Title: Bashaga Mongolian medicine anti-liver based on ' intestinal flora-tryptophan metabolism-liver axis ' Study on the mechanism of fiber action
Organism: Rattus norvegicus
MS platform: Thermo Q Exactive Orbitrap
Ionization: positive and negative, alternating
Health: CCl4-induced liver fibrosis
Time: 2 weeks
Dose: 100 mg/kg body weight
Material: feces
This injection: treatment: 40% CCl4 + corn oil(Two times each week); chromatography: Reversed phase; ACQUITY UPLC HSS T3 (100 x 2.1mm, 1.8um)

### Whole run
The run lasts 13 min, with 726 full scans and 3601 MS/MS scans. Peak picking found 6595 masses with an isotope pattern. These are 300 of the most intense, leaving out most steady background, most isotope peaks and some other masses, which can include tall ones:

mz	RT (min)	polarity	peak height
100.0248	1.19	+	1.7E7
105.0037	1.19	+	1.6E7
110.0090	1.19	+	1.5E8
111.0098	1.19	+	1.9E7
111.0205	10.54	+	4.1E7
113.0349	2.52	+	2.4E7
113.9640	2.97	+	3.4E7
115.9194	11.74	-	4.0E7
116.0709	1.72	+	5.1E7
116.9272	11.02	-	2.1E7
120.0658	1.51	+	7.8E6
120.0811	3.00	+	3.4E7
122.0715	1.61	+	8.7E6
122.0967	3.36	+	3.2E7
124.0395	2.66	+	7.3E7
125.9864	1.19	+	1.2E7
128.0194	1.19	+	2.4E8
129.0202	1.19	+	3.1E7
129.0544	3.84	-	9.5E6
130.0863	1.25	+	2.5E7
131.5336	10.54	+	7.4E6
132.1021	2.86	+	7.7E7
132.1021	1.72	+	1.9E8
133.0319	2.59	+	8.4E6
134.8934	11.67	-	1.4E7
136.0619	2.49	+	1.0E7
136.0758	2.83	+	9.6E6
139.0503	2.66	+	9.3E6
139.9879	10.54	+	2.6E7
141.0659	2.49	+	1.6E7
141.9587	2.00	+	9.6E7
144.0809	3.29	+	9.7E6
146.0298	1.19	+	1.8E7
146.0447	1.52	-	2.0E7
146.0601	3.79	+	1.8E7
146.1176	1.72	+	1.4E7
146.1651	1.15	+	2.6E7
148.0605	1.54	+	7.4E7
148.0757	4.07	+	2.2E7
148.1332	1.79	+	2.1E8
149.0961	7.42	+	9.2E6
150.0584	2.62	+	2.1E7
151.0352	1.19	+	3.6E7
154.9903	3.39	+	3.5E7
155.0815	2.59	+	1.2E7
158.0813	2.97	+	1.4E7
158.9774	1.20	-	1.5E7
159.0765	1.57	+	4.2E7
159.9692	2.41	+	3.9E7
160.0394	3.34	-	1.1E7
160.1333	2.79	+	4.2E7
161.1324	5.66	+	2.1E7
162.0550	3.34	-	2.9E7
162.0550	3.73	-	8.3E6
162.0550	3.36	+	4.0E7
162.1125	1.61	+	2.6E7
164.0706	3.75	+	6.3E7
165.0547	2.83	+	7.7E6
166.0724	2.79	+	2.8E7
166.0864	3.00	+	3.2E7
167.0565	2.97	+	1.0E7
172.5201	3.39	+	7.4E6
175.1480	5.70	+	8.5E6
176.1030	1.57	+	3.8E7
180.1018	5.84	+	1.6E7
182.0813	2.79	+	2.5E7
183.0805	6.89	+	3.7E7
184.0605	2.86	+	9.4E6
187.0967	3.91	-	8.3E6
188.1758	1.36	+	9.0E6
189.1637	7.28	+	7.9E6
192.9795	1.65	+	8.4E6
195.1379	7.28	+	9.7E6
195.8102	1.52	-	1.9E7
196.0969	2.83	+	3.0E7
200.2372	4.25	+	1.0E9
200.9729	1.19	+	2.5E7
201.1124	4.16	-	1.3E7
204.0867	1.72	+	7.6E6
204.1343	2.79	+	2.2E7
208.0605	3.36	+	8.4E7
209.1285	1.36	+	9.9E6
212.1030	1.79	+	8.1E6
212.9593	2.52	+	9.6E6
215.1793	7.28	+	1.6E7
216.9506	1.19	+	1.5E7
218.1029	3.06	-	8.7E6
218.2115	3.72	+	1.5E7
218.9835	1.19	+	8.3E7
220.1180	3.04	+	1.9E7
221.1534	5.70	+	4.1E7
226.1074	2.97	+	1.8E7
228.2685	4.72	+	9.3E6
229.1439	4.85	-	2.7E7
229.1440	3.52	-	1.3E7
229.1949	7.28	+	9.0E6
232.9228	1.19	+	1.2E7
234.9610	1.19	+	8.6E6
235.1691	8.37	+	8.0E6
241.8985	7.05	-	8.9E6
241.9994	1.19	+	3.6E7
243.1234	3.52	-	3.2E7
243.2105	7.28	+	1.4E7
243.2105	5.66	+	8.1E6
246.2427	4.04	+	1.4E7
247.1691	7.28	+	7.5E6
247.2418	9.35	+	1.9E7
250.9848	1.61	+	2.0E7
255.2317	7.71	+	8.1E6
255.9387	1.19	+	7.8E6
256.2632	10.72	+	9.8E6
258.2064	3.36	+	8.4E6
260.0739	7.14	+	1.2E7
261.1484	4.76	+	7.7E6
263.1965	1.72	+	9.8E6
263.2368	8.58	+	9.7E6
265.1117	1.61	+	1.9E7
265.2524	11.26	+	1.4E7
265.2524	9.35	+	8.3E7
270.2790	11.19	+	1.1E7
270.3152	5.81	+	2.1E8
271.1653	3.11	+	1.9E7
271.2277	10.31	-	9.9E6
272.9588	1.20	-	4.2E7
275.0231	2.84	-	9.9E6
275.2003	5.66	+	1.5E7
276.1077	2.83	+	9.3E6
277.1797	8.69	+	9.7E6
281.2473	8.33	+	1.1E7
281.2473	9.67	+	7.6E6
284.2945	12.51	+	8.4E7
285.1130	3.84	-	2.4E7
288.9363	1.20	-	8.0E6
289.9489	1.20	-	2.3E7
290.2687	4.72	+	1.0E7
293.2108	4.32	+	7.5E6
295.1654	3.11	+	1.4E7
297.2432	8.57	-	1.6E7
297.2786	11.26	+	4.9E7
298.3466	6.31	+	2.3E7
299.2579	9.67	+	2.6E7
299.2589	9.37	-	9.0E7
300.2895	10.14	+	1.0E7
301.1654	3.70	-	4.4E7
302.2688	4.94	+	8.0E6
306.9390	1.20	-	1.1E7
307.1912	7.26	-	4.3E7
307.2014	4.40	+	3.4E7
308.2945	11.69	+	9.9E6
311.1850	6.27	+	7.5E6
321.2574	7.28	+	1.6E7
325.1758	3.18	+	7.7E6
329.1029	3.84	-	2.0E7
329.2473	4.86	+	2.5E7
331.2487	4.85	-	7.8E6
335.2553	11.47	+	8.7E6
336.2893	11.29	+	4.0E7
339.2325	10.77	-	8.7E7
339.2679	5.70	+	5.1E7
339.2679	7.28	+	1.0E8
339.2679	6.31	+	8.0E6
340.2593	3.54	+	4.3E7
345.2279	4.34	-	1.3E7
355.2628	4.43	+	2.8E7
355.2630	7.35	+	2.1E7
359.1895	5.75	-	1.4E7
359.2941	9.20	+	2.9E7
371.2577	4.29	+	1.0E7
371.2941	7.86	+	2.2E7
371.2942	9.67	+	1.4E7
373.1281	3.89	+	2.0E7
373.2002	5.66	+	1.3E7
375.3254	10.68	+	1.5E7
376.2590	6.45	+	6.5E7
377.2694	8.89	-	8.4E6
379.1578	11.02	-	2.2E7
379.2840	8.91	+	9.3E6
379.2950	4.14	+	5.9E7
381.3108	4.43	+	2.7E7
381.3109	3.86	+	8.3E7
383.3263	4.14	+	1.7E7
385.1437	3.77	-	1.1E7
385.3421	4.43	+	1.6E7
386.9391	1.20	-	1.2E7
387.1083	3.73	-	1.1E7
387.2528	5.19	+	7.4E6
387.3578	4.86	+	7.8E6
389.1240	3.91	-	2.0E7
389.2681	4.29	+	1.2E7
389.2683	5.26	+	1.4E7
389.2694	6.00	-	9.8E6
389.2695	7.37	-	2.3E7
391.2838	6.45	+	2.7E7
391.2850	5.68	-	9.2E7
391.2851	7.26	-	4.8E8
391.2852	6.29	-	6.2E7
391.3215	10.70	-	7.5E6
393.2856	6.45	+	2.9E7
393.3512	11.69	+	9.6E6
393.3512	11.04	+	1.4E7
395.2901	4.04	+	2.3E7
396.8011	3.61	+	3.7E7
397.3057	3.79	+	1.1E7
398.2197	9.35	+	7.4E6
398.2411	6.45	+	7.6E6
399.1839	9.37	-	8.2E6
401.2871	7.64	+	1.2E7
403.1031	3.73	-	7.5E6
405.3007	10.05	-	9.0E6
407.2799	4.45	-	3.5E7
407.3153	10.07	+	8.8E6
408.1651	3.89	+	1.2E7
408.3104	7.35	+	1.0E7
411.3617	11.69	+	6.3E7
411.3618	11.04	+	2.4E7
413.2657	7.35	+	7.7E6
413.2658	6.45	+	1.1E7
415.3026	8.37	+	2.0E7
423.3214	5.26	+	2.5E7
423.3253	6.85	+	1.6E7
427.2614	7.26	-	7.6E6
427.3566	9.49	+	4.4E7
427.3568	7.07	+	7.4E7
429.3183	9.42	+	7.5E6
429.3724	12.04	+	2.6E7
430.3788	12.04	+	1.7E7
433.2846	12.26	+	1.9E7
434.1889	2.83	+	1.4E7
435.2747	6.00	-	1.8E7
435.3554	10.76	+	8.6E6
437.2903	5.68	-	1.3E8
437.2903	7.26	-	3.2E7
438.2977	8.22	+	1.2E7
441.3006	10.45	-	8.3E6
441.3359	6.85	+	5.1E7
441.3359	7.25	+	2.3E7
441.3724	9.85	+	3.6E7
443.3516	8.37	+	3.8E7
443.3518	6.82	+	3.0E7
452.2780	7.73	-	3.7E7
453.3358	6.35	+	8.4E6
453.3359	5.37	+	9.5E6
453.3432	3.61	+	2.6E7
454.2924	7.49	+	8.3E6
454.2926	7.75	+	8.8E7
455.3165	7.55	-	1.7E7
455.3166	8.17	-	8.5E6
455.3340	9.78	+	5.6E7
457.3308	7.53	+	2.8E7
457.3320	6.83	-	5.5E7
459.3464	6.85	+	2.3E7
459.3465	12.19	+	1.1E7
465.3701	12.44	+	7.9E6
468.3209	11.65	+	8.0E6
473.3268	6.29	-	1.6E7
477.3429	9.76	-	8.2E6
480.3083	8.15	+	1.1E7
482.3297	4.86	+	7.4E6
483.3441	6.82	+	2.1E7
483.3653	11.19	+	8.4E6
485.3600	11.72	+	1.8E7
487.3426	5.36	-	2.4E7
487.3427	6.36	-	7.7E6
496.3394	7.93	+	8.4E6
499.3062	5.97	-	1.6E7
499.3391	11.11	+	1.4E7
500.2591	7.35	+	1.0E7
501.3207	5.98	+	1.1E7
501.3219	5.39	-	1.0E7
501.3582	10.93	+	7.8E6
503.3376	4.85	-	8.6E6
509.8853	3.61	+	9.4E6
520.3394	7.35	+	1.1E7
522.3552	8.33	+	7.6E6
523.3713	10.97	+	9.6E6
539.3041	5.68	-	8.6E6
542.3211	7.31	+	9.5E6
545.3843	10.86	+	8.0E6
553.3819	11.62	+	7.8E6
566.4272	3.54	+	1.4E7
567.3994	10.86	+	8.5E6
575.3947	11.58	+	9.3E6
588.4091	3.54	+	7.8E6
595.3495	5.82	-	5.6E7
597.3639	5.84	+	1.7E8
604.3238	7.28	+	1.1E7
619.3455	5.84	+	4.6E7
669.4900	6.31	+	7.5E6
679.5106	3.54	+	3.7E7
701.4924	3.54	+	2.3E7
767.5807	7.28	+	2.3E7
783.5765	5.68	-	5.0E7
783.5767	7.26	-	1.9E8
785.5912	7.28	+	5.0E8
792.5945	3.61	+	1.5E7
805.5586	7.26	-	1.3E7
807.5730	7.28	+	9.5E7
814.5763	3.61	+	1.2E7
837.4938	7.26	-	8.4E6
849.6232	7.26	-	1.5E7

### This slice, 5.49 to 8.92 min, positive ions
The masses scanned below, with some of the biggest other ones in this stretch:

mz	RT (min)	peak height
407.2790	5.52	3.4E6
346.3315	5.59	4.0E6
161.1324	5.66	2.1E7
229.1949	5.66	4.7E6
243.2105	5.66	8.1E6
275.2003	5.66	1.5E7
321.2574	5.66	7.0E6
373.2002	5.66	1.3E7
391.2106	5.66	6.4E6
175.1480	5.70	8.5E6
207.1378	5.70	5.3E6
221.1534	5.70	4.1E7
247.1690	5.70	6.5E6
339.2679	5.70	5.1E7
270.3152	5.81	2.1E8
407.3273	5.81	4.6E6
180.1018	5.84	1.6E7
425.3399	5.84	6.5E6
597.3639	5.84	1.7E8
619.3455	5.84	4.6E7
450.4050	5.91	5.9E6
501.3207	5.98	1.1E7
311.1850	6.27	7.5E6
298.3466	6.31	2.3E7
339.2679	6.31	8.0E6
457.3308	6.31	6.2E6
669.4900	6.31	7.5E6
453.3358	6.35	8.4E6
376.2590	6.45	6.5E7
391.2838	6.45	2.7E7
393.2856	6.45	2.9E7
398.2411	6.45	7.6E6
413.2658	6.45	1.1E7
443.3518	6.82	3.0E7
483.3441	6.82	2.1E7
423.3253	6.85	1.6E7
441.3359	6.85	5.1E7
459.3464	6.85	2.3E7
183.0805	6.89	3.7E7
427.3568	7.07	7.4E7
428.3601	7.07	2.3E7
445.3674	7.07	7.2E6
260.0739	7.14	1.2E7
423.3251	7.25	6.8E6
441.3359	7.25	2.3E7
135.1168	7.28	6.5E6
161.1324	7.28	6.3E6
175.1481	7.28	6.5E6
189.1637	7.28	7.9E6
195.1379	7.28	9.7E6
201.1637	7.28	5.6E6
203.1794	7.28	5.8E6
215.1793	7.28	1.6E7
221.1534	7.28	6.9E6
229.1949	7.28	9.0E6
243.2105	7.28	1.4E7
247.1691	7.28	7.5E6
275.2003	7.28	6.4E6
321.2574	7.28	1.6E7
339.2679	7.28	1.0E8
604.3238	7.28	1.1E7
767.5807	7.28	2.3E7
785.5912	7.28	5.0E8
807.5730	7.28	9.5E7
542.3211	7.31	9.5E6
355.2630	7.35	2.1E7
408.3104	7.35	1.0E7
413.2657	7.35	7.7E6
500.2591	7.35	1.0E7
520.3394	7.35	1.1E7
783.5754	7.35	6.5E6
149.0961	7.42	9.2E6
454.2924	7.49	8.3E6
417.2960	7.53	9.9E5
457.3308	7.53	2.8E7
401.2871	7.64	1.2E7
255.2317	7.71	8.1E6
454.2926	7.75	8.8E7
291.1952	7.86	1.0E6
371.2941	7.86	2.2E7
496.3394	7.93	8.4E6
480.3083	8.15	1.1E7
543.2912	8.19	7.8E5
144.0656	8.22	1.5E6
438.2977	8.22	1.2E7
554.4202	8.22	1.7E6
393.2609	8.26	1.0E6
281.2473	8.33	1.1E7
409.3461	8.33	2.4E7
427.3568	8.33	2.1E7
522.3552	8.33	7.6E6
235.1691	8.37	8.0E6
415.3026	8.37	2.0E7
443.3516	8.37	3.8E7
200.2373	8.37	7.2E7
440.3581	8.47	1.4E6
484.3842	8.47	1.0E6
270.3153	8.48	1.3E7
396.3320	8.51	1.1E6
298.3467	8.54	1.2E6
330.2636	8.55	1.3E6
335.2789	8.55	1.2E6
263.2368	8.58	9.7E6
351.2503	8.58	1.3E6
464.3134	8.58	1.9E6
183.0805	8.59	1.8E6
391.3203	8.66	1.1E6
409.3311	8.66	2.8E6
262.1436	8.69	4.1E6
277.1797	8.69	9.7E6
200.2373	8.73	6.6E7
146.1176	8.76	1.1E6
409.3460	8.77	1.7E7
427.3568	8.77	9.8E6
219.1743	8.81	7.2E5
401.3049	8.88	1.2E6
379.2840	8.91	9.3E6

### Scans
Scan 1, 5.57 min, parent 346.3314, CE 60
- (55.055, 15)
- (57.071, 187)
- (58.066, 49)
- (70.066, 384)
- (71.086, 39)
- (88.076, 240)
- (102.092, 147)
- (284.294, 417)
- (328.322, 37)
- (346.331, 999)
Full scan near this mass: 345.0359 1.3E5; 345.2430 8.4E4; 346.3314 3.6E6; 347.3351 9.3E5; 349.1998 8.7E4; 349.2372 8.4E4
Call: The ion is C20H44NO3+.
Fragment ions:
m/z 346.331 precursor
m/z 328.322 C20H42NO2+ loss of H2O
m/z 102.092 C5H12NO+
m/z 88.076 C4H10NO+
m/z 71.086 C5H11+
m/z 70.066 C4H8N+
m/z 58.066 C3H8N+
m/z 57.071 C4H9+

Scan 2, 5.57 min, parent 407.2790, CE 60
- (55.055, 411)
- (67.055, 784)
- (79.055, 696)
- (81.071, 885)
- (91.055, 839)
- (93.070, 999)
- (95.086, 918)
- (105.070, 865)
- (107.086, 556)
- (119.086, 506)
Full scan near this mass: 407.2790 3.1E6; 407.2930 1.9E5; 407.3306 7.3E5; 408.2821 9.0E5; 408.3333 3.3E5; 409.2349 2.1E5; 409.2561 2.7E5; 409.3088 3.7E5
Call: The ion is C24H39O5+. Class: Steroids and steroid derivatives.
Fragment ions:
m/z 119.086 C9H11+
m/z 107.086 C8H11+
m/z 105.070 C8H9+
m/z 95.086 C7H11+
m/z 93.070 C7H9+
m/z 91.055 C7H7+
m/z 81.071 C6H9+
m/z 79.055 C6H7+
m/z 67.055 C5H7+
m/z 55.055 C4H7+

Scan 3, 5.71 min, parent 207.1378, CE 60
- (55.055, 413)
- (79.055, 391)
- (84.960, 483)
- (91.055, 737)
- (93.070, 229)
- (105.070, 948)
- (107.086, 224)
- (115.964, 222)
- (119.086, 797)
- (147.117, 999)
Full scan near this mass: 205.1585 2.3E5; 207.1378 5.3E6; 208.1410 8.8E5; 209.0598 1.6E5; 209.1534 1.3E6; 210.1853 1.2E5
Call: The ion is C13H19O2+.
Fragment ions:
m/z 147.117 C11H15+ loss of C2H4O2
m/z 119.086 C9H11+ loss of C4H8O2
m/z 107.086 C8H11+
m/z 105.070 C8H9+
m/z 93.070 C7H9+
m/z 91.055 C7H7+
m/z 79.055 C6H7+
m/z 55.055 C4H7+

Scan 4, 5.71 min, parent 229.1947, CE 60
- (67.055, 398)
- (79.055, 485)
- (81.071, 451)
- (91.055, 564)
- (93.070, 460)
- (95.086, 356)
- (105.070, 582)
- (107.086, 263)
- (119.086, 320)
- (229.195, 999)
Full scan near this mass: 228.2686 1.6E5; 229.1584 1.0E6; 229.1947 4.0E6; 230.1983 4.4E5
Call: The ion is C17H25+.
Fragment ions:
m/z 229.195 precursor
m/z 119.086 C9H11+
m/z 107.086 C8H11+
m/z 105.070 C8H9+
m/z 95.086 C7H11+
m/z 93.070 C7H9+
m/z 91.055 C7H7+
m/z 81.071 C6H9+
m/z 79.055 C6H7+
m/z 67.055 C5H7+

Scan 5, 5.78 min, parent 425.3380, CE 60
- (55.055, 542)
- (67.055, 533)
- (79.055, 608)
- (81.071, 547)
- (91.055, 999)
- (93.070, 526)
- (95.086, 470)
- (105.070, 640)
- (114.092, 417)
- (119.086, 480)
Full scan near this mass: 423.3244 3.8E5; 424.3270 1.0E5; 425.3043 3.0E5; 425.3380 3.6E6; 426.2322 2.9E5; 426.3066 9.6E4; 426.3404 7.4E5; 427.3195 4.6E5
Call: Tentative formulas, best first: C24H45N2O4+, score 0.78. The first would be C24H44N2O4 as [M+H]+. Assuming C24H45N2O4+: assigned product ions: 119.086 C9H11+, 114.092 C6H12NO+, 105.070 C8H9+, 95.086 C7H11+, 93.070 C7H9+, 91.055 C7H7+, 81.071 C6H9+, 79.055 C6H7+, 67.055 C5H7+, 55.055 C4H7+.

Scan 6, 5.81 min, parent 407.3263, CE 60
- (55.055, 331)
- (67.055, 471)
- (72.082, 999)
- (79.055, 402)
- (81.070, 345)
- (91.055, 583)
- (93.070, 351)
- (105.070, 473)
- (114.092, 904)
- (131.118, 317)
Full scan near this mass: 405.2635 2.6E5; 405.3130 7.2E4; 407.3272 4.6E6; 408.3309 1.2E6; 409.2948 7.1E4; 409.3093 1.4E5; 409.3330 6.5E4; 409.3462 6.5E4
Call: Level 4: C24H43N2O3+.
Fragment ions:
m/z 131.118 C6H15N2O+
m/z 114.092 C6H12NO+
m/z 105.070 C8H9+
m/z 93.070 C7H9+
m/z 91.055 C7H7+
m/z 81.070 C6H9+
m/z 79.055 C6H7+
m/z 72.082 C4H10N+
m/z 67.055 C5H7+
m/z 55.055 C4H7+

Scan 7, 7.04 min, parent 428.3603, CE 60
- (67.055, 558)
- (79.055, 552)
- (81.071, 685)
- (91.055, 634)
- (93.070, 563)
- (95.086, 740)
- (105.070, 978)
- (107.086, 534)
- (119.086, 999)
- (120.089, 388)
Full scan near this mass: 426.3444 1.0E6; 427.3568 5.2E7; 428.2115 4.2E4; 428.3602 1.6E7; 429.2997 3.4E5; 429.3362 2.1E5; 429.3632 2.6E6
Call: The ion is C29H47O2+. The selected precursor is its M+1 isotope peak.

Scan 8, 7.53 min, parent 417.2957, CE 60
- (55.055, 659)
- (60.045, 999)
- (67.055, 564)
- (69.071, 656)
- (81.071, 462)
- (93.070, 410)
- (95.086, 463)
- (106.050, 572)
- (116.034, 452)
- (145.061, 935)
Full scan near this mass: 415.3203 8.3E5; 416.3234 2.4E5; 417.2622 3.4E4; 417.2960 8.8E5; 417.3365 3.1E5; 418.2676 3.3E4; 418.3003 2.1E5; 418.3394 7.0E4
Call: Likely formula C21H40N2O6 ([M+H]+, ion C21H41N2O6+).
Ranked candidates for C21H40N2O6 [M+H]+:
CCCCCCCCCCCCCC(O)CC(=O)NCC(=O)NC(CO)C(=O)O (in silico): 11%
CC(C)CCCCCCCCCCC(O)CC(=O)NCC(=O)NC(CO)C(=O)O (in silico): 7%
something else: 82%
Fragment ions:
m/z 145.061 C5H9N2O3+
m/z 116.034 C4H6NO3+
m/z 106.050 C3H8NO3+
m/z 95.086 C7H11+
m/z 93.070 C7H9+
m/z 81.071 C6H9+
m/z 69.071 C5H9+
m/z 67.055 C5H7+
m/z 60.045 C2H6NO+
m/z 55.055 C4H7+

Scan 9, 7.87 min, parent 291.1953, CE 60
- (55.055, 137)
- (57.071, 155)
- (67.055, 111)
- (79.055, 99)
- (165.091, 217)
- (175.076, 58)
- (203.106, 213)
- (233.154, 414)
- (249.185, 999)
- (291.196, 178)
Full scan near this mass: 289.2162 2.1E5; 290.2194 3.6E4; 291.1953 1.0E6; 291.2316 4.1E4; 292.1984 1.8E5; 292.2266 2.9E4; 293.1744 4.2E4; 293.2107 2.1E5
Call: The ion is C18H27O3+.

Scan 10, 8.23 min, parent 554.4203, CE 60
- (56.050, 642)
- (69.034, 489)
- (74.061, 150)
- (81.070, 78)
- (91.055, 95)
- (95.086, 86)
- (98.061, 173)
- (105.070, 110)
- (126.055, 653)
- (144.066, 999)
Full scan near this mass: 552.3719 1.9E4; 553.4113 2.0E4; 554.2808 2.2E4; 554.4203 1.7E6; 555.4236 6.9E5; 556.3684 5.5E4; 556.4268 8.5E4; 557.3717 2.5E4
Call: Small ions: 126.055 C6H8NO2+, 105.070 C8H9+, 98.061 C5H8NO+, 95.086 C7H11+, 91.055 C7H7+, 81.070 C6H9+, 74.061 C3H8NO+.

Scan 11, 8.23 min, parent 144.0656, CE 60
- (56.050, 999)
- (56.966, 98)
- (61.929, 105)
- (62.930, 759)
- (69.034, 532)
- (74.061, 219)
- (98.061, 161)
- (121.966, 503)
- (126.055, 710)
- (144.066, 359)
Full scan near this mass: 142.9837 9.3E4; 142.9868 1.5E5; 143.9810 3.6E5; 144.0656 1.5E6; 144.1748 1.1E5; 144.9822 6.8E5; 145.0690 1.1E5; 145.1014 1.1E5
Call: The ion is C6H10NO3+.
Fragment ions:
m/z 144.066 precursor
m/z 126.055 C6H8NO2+ loss of H2O
m/z 98.061 C5H8NO+ loss of CH2O2
m/z 74.061 C3H8NO+ loss of C3H2O2
m/z 69.034 C4H5O+ loss of C2H5NO2
m/z 56.050 C3H6N+ loss of C3H4O3

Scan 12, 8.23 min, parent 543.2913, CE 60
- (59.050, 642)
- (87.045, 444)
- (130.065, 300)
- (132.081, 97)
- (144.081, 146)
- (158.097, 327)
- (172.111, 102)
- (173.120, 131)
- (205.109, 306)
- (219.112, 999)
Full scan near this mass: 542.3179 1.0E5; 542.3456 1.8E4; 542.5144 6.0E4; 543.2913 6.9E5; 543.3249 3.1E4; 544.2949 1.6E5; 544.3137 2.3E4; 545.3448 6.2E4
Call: Small ions: 158.097 C11H12N+, 144.081 C10H10N+, 132.081 C9H10N+, 130.065 C9H8N+, 87.045 C4H7O2+.

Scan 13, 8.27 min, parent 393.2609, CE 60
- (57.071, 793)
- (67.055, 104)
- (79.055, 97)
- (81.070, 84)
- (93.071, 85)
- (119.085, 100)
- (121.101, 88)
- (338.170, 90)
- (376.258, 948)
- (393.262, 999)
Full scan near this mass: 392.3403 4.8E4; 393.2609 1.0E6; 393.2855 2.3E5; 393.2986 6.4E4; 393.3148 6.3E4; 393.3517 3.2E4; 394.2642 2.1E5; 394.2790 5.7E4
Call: Small ions: 81.070 C6H9+, 67.055 C5H7+.

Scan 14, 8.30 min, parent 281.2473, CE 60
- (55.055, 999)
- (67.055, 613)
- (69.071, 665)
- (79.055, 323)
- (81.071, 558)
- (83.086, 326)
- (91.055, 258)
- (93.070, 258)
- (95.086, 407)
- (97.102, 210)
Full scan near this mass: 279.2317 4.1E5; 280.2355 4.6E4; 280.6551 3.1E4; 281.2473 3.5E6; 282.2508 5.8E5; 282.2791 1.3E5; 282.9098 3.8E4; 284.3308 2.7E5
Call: The ion is C18H33O2+. Class: Fatty Acyls.
Fragment ions:
m/z 97.102 C7H13+
m/z 95.086 C7H11+
m/z 93.070 C7H9+
m/z 91.055 C7H7+
m/z 83.086 C6H11+
m/z 81.071 C6H9+
m/z 79.055 C6H7+
m/z 69.071 C5H9+
m/z 67.055 C5H7+
m/z 55.055 C4H7+

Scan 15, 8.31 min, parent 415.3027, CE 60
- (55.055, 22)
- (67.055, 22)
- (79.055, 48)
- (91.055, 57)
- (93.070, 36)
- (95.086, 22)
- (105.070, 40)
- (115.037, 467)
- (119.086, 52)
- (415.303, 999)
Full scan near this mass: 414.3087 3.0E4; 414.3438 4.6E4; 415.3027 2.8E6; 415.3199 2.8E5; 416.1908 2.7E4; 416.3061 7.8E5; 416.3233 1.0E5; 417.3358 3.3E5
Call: Tentative formulas, best first: C21H44NaO6+, score 0.28. Small ions: 119.086 C9H11+, 105.070 C8H9+, 93.070 C7H9+, 91.055 C7H7+, 79.055 C6H7+.

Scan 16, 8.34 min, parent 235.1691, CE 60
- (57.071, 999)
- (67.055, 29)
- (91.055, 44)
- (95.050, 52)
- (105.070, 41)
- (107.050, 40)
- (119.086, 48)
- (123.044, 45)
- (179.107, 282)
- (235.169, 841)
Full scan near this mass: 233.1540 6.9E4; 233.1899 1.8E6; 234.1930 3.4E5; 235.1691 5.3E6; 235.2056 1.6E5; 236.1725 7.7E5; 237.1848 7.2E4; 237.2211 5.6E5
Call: [M+H]+ of C15H22O2, probably 3,5-Ditert-butyl-4-hydroxybenzaldehyde, CC(C)(C)c1cc(C=O)cc(C(C)(C)C)c1O.
Ranked candidates for C15H22O2 [M+H]+:
3,5-Ditert-butyl-4-hydroxybenzaldehyde, CC(C)(C)c1cc(C=O)cc(C(C)(C)C)c1O: 80%
3,5-Di-tert-butylsalicylaldehyde, CC(C)(C)c1cc(C=O)c(O)c(C(C)(C)C)c1: 6%
something else: 14%
Fragment ions:
m/z 235.169 precursor
m/z 179.107 C11H15O2+ loss of C4H8
m/z 123.044 C7H7O2+
m/z 119.086 C9H11+
m/z 105.070 C8H9+
m/z 95.050 C6H7O+
m/z 91.055 C7H7+ benzyl/tropylium
m/z 57.071 C4H9+

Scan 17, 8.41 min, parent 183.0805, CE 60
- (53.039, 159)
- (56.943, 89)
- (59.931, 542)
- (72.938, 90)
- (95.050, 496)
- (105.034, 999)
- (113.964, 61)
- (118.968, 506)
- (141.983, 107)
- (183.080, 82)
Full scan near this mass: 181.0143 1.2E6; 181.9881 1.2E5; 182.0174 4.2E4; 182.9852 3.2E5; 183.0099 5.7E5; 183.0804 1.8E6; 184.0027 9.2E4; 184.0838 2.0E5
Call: [M+H]+ of C13H10O, probably Benzophenone, O=C(c1ccccc1)c1ccccc1. Class: Benzene and substituted derivatives.
Ranked candidates for C13H10O [M+H]+:
Benzophenone, O=C(c1ccccc1)c1ccccc1: 89%
something else: 11%
Fragment ions:
m/z 183.080 precursor
m/z 105.034 C7H5O+ benzoyl
m/z 95.050 C6H7O+ loss of C7H4
m/z 53.039 C4H5+

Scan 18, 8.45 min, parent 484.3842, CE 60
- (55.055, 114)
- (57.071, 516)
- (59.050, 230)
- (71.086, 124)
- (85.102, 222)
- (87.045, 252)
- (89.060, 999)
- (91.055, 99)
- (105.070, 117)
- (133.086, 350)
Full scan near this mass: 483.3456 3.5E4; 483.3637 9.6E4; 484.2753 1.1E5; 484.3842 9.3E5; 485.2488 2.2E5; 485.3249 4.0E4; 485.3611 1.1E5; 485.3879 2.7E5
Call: Tentative composition C24H54NO8+.
Ranked candidates for C24H50O8 [M+NH4]+:
CCCCCCCCCCOCCOCCOCCOCCOCCOCCOCCO: 49%
something else: 51%
Fragment ions:
m/z 133.086 C6H13O3+
m/z 105.070 C8H9+
m/z 91.055 C7H7+
m/z 89.060 C4H9O2+
m/z 87.045 C4H7O2+
m/z 85.102 C6H13+
m/z 71.086 C5H11+
m/z 59.050 C3H7O+
m/z 57.071 C4H9+
m/z 55.055 C4H7+

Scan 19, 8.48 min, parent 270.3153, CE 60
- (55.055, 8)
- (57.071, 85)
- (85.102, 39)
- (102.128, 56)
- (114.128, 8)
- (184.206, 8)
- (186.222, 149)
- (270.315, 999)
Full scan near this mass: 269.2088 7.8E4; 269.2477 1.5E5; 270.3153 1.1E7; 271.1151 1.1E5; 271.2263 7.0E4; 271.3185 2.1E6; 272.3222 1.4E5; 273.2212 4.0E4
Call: The ion is C18H40N+. Class: Organonitrogen compounds.
Fragment ions:
m/z 270.315 precursor
m/z 186.222 C12H28N+ loss of C6H12
m/z 184.206 C12H26N+ loss of C6H14
m/z 114.128 C7H16N+
m/z 102.128 C6H16N+
m/z 85.102 C6H13+
m/z 57.071 C4H9+
m/z 55.055 C4H7+

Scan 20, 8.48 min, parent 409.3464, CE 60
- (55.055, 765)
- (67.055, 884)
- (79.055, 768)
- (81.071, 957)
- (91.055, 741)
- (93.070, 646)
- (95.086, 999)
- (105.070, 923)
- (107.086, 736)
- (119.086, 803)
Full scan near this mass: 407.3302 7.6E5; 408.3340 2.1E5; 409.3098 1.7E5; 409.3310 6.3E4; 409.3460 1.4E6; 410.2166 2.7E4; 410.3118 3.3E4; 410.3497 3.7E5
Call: The ion is C29H45O+.
Fragment ions:
m/z 119.086 C9H11+
m/z 107.086 C8H11+
m/z 105.070 C8H9+
m/z 95.086 C7H11+
m/z 93.070 C7H9+
m/z 91.055 C7H7+
m/z 81.071 C6H9+
m/z 79.055 C6H7+
m/z 67.055 C5H7+
m/z 55.055 C4H7+

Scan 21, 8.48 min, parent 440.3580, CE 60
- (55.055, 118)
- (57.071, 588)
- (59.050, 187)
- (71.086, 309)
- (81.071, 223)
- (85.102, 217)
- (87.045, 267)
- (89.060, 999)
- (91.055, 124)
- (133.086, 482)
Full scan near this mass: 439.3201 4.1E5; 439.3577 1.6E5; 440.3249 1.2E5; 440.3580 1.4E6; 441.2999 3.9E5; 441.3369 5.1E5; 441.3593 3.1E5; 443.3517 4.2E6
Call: [M+NH4]+ of C22H46O7; a weak lead is CCCCCCCCCCOCCOCCOCCOCCOCCOCCO or something close to it.
Fragment ions:
m/z 133.086 C6H13O3+
m/z 91.055 C7H7+
m/z 89.060 C4H9O2+
m/z 87.045 C4H7O2+
m/z 85.102 C6H13+
m/z 81.071 C6H9+
m/z 71.086 C5H11+
m/z 59.050 C3H7O+
m/z 57.071 C4H9+
m/z 55.055 C4H7+

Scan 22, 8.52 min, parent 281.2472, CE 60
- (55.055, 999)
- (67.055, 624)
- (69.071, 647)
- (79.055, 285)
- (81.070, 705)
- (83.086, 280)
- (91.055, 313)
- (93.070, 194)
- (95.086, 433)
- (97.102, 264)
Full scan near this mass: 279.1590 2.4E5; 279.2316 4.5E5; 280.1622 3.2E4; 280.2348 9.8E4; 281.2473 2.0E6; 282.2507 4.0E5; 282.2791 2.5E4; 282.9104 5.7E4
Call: Lipid FA 18:2 (C18H32O2, [M+H]+), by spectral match. Double-bond position and branching are not determined. Compound class: fatty acid.
Fragment ions:
m/z 97.102 C7H13+
m/z 95.086 C7H11+
m/z 93.070 C7H9+
m/z 91.055 C7H7+
m/z 83.086 C6H11+
m/z 81.070 C6H9+
m/z 79.055 C6H7+
m/z 69.071 C5H9+
m/z 67.055 C5H7+
m/z 55.055 C4H7+

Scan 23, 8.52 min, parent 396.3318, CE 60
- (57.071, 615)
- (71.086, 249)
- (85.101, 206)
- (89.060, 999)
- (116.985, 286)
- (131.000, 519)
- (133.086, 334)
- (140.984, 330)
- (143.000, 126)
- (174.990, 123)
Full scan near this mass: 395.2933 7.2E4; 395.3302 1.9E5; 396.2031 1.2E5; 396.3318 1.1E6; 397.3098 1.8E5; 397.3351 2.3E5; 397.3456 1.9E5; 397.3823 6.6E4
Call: [M+NH4]+ of C20H42O6; a weak lead is 2-[2-[2-[2-(2-decoxyethoxy)ethoxy]ethoxy]ethoxy]ethanol, CCCCCCCCCCOCCOCCOCCOCCOCCO or something close to it. Class: Organooxygen compounds.
Ranked candidates for C20H42O6 [M+NH4]+:
2-[2-[2-[2-(2-decoxyethoxy)ethoxy]ethoxy]ethoxy]ethanol, CCCCCCCCCCOCCOCCOCCOCCOCCO: 40%
CCCCCCCCC(C)OCCOCCOCCOCCOCCO: 8%
CCCCCCC(C)CCOCCOCCOCCOCCOCCO: 4%
something else: 48%
Fragment ions:
m/z 133.086 C6H13O3+
m/z 89.060 C4H9O2+
m/z 85.101 C6H13+
m/z 71.086 C5H11+
m/z 57.071 C4H9+

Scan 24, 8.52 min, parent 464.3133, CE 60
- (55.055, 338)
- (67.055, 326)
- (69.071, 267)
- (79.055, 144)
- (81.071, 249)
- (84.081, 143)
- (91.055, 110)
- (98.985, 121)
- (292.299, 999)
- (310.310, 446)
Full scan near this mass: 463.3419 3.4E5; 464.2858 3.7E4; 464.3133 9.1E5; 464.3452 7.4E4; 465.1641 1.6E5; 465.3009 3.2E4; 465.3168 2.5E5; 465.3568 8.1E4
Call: Tentative composition C23H47NO6P+. Class: Glycerophospholipids.
Fragment ions:
m/z 98.985 H4O4P+
m/z 91.055 C7H7+
m/z 84.081 C5H10N+
m/z 81.071 C6H9+
m/z 79.055 C6H7+
m/z 69.071 C5H9+
m/z 67.055 C5H7+
m/z 55.055 C4H7+

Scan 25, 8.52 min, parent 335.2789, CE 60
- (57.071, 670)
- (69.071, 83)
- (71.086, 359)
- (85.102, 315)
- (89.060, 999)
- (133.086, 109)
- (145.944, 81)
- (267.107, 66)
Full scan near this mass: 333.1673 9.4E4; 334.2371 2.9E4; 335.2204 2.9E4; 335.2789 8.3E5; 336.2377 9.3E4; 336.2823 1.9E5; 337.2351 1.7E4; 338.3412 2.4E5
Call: [M+H]+ of C18H38O5; a weak lead is 2-[2-[2-(2-decoxyethoxy)ethoxy]ethoxy]ethanol, CCCCCCCCCCOCCOCCOCCOCCO or something close to it. Class: Organooxygen compounds.
Fragment ions:
m/z 85.102 C6H13+
m/z 71.086 C5H11+
m/z 69.071 C5H9+
m/z 57.071 C4H9+

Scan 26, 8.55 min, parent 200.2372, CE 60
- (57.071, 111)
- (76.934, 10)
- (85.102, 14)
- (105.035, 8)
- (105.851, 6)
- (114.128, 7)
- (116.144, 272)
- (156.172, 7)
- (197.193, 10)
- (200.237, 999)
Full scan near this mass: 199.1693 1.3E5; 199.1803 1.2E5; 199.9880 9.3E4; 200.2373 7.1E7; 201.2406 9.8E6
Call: The ion is C13H30N+. Class: Organonitrogen compounds.
Fragment ions:
m/z 200.237 precursor
m/z 116.144 C7H18N+ loss of C6H12
m/z 85.102 C6H13+
m/z 57.071 C4H9+

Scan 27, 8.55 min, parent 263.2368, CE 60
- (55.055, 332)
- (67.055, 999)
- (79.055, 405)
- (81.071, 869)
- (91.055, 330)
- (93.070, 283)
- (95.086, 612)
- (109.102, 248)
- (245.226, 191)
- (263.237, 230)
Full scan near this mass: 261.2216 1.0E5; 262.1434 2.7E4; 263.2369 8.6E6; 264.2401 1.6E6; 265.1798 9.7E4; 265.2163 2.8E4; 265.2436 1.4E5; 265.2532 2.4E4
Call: The ion is C18H31O+. Class: Fatty Acyls.
Fragment ions:
m/z 263.237 precursor
m/z 109.102 C8H13+
m/z 95.086 C7H11+
m/z 93.070 C7H9+
m/z 91.055 C7H7+
m/z 81.071 C6H9+
m/z 79.055 C6H7+
m/z 67.055 C5H7+
m/z 55.055 C4H7+

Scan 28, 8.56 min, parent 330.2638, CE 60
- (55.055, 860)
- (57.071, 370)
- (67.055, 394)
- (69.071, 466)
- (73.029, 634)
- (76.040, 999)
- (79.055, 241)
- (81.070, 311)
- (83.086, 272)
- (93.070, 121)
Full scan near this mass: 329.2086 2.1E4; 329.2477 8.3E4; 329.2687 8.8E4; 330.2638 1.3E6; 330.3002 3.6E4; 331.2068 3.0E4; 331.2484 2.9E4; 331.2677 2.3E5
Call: Likely formula C18H35NO4 ([M+H]+, ion C18H36NO4+). Class: Carboxylic acids and derivatives.
Ranked candidates for C18H35NO4 [M+H]+:
3-hydroxyhexadecanoyl glycine, CCCCCCCCCCCCCC(O)CC(=O)NCC(=O)O: 12%
O=C(O)CNC(=O)CCCCCCCCCCCCCCCO (in silico): 7%
something else: 81%
Fragment ions:
m/z 93.070 C7H9+
m/z 83.086 C6H11+
m/z 81.070 C6H9+
m/z 79.055 C6H7+
m/z 76.040 C2H6NO2+
m/z 73.029 C3H5O2+
m/z 69.071 C5H9+
m/z 67.055 C5H7+
m/z 57.071 C4H9+
m/z 55.055 C4H7+

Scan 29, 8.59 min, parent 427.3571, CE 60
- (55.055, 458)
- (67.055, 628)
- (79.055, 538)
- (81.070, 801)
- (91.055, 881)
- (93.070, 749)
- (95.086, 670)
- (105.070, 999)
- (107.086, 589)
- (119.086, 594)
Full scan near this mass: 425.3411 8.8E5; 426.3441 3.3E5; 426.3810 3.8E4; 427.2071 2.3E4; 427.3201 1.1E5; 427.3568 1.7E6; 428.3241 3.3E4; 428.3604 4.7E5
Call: The ion is C29H47O2+. Class: Prenol lipids.
Fragment ions:
m/z 119.086 C9H11+
m/z 107.086 C8H11+
m/z 105.070 C8H9+
m/z 95.086 C7H11+
m/z 93.070 C7H9+
m/z 91.055 C7H7+
m/z 81.070 C6H9+
m/z 79.055 C6H7+
m/z 67.055 C5H7+
m/z 55.055 C4H7+

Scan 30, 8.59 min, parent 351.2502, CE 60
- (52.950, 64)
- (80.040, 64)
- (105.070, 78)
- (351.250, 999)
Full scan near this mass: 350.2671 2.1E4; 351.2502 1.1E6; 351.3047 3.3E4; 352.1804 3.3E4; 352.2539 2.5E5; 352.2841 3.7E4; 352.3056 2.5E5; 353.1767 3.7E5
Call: Tentative composition C19H36NaO4+. This scan alone may not settle the call.

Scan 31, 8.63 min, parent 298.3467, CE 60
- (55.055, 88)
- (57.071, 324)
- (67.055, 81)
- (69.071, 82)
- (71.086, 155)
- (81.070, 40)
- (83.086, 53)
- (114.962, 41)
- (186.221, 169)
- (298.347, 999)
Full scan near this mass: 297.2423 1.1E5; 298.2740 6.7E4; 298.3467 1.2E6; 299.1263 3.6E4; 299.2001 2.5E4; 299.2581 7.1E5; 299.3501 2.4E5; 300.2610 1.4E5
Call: The ion is C20H44N+. Class: Organonitrogen compounds.
Fragment ions:
m/z 298.347 precursor
m/z 83.086 C6H11+
m/z 71.086 C5H11+
m/z 69.071 C5H9+
m/z 57.071 C4H9+
m/z 55.055 C4H7+

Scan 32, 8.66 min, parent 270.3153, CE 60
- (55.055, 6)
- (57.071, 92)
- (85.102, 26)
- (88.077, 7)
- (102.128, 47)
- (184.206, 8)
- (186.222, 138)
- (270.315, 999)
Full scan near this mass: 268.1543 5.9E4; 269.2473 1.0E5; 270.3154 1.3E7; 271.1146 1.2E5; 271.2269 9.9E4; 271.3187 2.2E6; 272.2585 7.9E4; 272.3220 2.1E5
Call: The ion is C18H40N+. Class: Organonitrogen compounds.
Fragment ions:
m/z 270.315 precursor
m/z 186.222 C12H28N+ loss of C6H12
m/z 184.206 C12H26N+ loss of C6H14
m/z 102.128 C6H16N+
m/z 85.102 C6H13+
m/z 57.071 C4H9+
m/z 55.055 C4H7+

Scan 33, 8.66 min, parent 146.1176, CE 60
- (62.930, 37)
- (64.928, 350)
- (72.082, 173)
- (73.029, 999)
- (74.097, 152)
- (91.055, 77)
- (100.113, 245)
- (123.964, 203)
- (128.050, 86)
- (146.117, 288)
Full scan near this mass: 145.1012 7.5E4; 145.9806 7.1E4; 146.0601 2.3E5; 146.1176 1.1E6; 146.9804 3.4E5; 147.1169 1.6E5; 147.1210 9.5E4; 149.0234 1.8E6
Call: The ion is C7H16NO2+.
Fragment ions:
m/z 146.117 precursor
m/z 100.113 C6H14N+ loss of CH2O2
m/z 74.097 C4H12N+ loss of C3H4O2
m/z 73.029 C3H5O2+ loss of C4H11N
m/z 72.082 C4H10N+ loss of C3H6O2

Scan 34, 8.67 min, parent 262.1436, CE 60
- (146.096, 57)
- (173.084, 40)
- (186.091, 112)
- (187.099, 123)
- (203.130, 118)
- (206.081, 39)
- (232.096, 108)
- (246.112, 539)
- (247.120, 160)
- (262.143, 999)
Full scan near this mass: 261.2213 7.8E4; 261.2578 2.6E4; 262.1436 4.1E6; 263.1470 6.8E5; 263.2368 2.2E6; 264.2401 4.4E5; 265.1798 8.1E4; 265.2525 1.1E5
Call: Likely formula C15H19NO3 ([M+H]+, ion C15H20NO3+).

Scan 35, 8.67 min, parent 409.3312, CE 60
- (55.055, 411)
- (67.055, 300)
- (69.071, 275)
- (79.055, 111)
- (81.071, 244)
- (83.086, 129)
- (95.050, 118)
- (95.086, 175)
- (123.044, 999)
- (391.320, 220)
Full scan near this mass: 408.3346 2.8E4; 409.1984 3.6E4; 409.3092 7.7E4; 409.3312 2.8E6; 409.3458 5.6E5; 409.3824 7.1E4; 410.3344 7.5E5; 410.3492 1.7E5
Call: Likely formula C25H44O4 ([M+H]+, ion C25H45O4+). Class: Fatty Acyls.
Fragment ions:
m/z 123.044 C7H7O2+
m/z 95.086 C7H11+
m/z 95.050 C6H7O+
m/z 83.086 C6H11+
m/z 81.071 C6H9+
m/z 79.055 C6H7+
m/z 69.071 C5H9+
m/z 67.055 C5H7+
m/z 55.055 C4H7+

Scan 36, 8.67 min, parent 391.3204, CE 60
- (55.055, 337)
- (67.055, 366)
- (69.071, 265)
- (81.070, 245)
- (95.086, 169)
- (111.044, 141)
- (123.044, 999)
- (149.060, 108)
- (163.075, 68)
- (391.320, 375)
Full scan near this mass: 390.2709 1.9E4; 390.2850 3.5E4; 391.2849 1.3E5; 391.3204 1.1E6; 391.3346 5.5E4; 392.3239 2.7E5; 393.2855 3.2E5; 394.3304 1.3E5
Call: Comes out with scan 35, and together they fit one molecule, C25H44O4, as [M+H]+ there and [M+H-H2O]+ here. The ion is then C25H43O3+.
Fragment ions:
m/z 391.320 precursor
m/z 149.060 C9H9O2+
m/z 123.044 C7H7O2+
m/z 111.044 C6H7O2+
m/z 95.086 C7H11+
m/z 81.070 C6H9+
m/z 69.071 C5H9+
m/z 67.055 C5H7+
m/z 55.055 C4H7+

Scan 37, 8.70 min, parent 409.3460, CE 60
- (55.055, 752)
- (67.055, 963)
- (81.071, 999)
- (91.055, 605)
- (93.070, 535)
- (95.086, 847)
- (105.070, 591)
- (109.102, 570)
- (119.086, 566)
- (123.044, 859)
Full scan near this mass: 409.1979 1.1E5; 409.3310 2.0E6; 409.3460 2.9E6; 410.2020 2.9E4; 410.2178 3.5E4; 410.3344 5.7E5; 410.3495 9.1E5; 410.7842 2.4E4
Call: The ion is C29H45O+. This ion alone may not settle the call.
Fragment ions:
m/z 119.086 C9H11+
m/z 109.102 C8H13+
m/z 105.070 C8H9+
m/z 95.086 C7H11+
m/z 93.070 C7H9+
m/z 91.055 C7H7+
m/z 81.071 C6H9+
m/z 67.055 C5H7+
m/z 55.055 C4H7+

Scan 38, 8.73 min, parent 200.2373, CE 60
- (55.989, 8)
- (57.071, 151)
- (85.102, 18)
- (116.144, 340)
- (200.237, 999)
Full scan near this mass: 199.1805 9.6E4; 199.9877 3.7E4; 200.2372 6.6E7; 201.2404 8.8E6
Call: The ion is C13H30N+. Class: Organonitrogen compounds.
Fragment ions:
m/z 200.237 precursor
m/z 116.144 C7H18N+ loss of C6H12
m/z 85.102 C6H13+
m/z 57.071 C4H9+

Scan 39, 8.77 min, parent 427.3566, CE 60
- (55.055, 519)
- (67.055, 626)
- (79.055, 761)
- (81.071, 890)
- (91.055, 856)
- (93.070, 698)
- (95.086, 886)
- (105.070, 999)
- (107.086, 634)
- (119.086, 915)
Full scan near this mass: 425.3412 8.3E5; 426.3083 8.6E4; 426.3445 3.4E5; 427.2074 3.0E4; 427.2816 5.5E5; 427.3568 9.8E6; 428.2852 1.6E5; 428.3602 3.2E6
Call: The ion is C29H47O2+. Class: Prenol lipids.
Fragment ions:
m/z 119.086 C9H11+
m/z 107.086 C8H11+
m/z 105.070 C8H9+
m/z 95.086 C7H11+
m/z 93.070 C7H9+
m/z 91.055 C7H7+
m/z 81.071 C6H9+
m/z 79.055 C6H7+
m/z 67.055 C5H7+
m/z 55.055 C4H7+

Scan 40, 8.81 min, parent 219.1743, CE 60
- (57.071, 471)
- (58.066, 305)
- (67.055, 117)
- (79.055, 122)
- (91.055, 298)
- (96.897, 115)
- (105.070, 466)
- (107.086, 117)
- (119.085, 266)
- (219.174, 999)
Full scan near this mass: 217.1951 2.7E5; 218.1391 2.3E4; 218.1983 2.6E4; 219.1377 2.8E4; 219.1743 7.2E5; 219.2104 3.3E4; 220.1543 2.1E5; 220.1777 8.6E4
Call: The ion is C15H23O+.
Fragment ions:
m/z 219.174 precursor
m/z 119.085 C9H11+
m/z 107.086 C8H11+
m/z 105.070 C8H9+
m/z 91.055 C7H7+
m/z 79.055 C6H7+
m/z 67.055 C5H7+
m/z 57.071 C4H9+

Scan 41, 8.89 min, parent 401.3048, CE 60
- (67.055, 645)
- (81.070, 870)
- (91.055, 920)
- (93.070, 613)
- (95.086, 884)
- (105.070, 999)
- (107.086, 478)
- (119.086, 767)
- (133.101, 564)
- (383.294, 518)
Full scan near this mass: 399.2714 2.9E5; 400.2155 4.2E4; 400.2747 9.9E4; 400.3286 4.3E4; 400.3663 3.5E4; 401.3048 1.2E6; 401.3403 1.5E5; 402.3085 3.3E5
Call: The ion is C26H41O3+.
Fragment ions:
m/z 133.101 C10H13+
m/z 119.086 C9H11+
m/z 107.086 C8H11+
m/z 105.070 C8H9+
m/z 95.086 C7H11+
m/z 93.070 C7H9+
m/z 91.055 C7H7+
m/z 81.070 C6H9+
m/z 67.055 C5H7+

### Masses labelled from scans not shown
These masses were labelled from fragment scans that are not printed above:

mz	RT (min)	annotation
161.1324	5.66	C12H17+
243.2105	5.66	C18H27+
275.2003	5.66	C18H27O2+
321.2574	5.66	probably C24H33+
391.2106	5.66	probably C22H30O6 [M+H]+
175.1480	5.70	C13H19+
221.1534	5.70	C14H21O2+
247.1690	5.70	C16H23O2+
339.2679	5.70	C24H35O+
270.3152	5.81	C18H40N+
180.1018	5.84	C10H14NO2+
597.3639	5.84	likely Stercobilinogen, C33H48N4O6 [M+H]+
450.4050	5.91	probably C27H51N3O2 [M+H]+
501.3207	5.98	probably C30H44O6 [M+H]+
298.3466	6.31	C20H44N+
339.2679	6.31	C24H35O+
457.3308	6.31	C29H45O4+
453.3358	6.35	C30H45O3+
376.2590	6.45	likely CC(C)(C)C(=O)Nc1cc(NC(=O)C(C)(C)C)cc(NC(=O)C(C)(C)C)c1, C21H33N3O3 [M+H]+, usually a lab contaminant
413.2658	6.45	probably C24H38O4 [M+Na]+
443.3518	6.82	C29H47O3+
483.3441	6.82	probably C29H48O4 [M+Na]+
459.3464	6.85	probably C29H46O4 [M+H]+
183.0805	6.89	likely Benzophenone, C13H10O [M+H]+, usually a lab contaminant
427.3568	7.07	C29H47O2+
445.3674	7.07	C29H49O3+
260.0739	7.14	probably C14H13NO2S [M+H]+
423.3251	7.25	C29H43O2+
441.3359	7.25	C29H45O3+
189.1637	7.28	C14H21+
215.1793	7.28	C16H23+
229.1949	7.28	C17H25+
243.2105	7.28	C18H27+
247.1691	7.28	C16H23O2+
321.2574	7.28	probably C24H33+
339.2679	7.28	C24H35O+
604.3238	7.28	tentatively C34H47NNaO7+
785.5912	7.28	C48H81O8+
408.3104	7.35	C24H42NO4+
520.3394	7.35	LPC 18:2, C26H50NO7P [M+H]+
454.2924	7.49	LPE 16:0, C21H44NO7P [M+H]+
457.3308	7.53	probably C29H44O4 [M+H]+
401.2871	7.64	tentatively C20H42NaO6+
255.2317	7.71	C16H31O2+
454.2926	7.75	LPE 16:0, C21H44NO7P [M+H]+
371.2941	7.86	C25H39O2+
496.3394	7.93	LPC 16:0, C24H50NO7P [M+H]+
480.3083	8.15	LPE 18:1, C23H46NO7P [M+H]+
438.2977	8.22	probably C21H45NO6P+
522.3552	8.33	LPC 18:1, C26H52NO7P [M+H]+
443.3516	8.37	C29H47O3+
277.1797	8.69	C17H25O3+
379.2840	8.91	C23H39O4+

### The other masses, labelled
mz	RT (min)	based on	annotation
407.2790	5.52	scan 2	C24H39O5+
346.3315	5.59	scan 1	C20H44NO3+
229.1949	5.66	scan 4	C17H25+
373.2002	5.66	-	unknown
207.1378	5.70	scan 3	C13H19O2+
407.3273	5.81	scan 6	C24H43N2O3+
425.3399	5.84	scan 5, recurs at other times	unknown (perhaps background, or a peak's tail)
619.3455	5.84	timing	probably [M+Na]+ of the molecule that gives 597.3639 (likely Stercobilinogen)
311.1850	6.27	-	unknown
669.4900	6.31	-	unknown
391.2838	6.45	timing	probably [M+H]+ of the molecule that gives 413.2658 (C24H38O4)
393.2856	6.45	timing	probably [M+NH4]+ of the molecule that gives 376.2590 (C21H33N3O3), usually a lab contaminant
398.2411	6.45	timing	probably [M+Na]+ of the molecule that gives 376.2590 (C21H33N3O3), usually a lab contaminant
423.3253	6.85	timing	probably [M+H-2H2O]+ of the molecule that gives 459.3464 (C29H46O4)
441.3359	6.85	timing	probably [M+H-H2O]+ of the molecule that gives 459.3464 (C29H46O4)
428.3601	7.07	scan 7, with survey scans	probably an isotope peak of 427.3568
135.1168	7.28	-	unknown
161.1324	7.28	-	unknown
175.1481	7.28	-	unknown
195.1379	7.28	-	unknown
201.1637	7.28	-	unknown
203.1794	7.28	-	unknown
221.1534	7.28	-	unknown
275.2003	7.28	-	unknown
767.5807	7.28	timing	probably [M+H-H2O]+ of the molecule that gives 785.5912 (C48H80O8)
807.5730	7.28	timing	probably [M+Na]+ of the molecule that gives 785.5912 (C48H80O8)
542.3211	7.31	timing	probably [M+Na]+ of the molecule that gives 520.3394 (LPC 18:2)
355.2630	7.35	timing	probably [M+H-2H2O]+ of the molecule that gives 408.3104 (C24H38O4)
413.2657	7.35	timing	probably [M+Na]+ of the molecule that gives 408.3104 (C24H38O4)
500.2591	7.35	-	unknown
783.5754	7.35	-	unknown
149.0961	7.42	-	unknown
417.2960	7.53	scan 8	probably C21H40N2O6 [M+H]+
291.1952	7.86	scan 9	probably C18H27O3+
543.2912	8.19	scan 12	unknown
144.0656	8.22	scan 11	C6H10NO3+
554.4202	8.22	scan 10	unknown
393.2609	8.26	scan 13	unknown
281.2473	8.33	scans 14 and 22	putatively FA 18:2, C18H32O2 [M+H]+
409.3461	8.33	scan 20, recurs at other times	C29H45O+ (perhaps background, or a peak's tail)
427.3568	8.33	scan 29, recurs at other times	C29H47O2+ (perhaps background, or a peak's tail)
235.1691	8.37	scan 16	likely 3,5-Ditert-butyl-4-hydroxybenzaldehyde, C15H22O2 [M+H]+, usually a lab contaminant
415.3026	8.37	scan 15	unknown
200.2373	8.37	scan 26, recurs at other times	C13H30N+ (perhaps background, or a peak's tail)
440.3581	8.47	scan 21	tentatively CCCCCCCCCCOCCOCCOCCOCCOCCOCCO or an isomer, C22H46O7 [M+NH4]+, usually a lab contaminant
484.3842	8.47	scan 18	tentatively C24H54NO8+
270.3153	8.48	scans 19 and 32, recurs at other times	C18H40N+ (perhaps background, or a peak's tail)
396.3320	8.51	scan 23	tentatively 2-[2-[2-[2-(2-decoxyethoxy)ethoxy]ethoxy]ethoxy]ethanol or an isomer, C20H42O6 [M+NH4]+, usually a lab contaminant
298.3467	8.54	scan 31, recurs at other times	C20H44N+ (perhaps background, or a peak's tail)
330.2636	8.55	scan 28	probably C18H35NO4 [M+H]+
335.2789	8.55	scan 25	tentatively 2-[2-[2-(2-decoxyethoxy)ethoxy]ethoxy]ethanol or an isomer, C18H38O5 [M+H]+, usually a lab contaminant
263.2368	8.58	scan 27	C18H31O+
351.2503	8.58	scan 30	tentatively C19H36NaO4+
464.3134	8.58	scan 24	tentatively C23H47NO6P+
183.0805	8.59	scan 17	likely Benzophenone, C13H10O [M+H]+, usually a lab contaminant
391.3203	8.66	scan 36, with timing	probably [M+H-H2O]+ of the molecule that gives 409.3311 (C25H44O4)
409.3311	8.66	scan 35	probably C25H44O4 [M+H]+
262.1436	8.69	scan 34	probably C15H19NO3 [M+H]+
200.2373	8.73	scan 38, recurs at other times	C13H30N+ (perhaps background, or a peak's tail)
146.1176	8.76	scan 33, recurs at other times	C7H16NO2+ (perhaps background, or a peak's tail)
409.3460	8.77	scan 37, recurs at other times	probably C29H45O+ (perhaps background, or a peak's tail)
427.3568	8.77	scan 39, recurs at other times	C29H47O2+ (perhaps background, or a peak's tail)
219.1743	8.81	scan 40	C15H23O+
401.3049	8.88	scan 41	C26H41O3+

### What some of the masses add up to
- At 5.84 min, 2 masses probably come from one molecule, likely Stercobilinogen (C33H48N4O6): 597.3639 [M+H]+ and 619.3455 [M+Na]+.
- At 6.45 min, 3 masses probably come from one molecule, likely CC(C)(C)C(=O)Nc1cc(NC(=O)C(C)(C)C)cc(NC(=O)C(C)(C)C)c1 (C21H33N3O3), usually a lab contaminant: 376.2590 [M+H]+, 398.2411 [M+Na]+ and 393.2856 [M+NH4]+.
- At 6.45 min, 2 masses probably come from one molecule, C24H38O4: 413.2658 [M+Na]+ and 391.2838 [M+H]+.
- At 6.85 min, 3 masses probably come from one molecule, C29H46O4: 459.3464 [M+H]+, 441.3359 [M+H-H2O]+ and 423.3253 [M+H-2H2O]+.
- At 7.28 min, 3 masses probably come from one molecule, C48H80O8: 785.5912 [M+H]+, 807.5730 [M+Na]+ and 767.5807 [M+H-H2O]+.
- At 7.35 min, 2 masses probably come from one molecule, LPC 18:2 (C26H50NO7P): 520.3394 [M+H]+ and 542.3211 [M+Na]+.
- At 7.35 min, 3 masses probably come from one molecule, C24H38O4: 408.3104 [M+NH4]+, 413.2657 [M+Na]+ and 355.2630 [M+H-2H2O]+.
- At 8.66 min, 2 masses probably come from one molecule, C25H44O4: 409.3311 [M+H]+ and 391.3203 [M+H-H2O]+.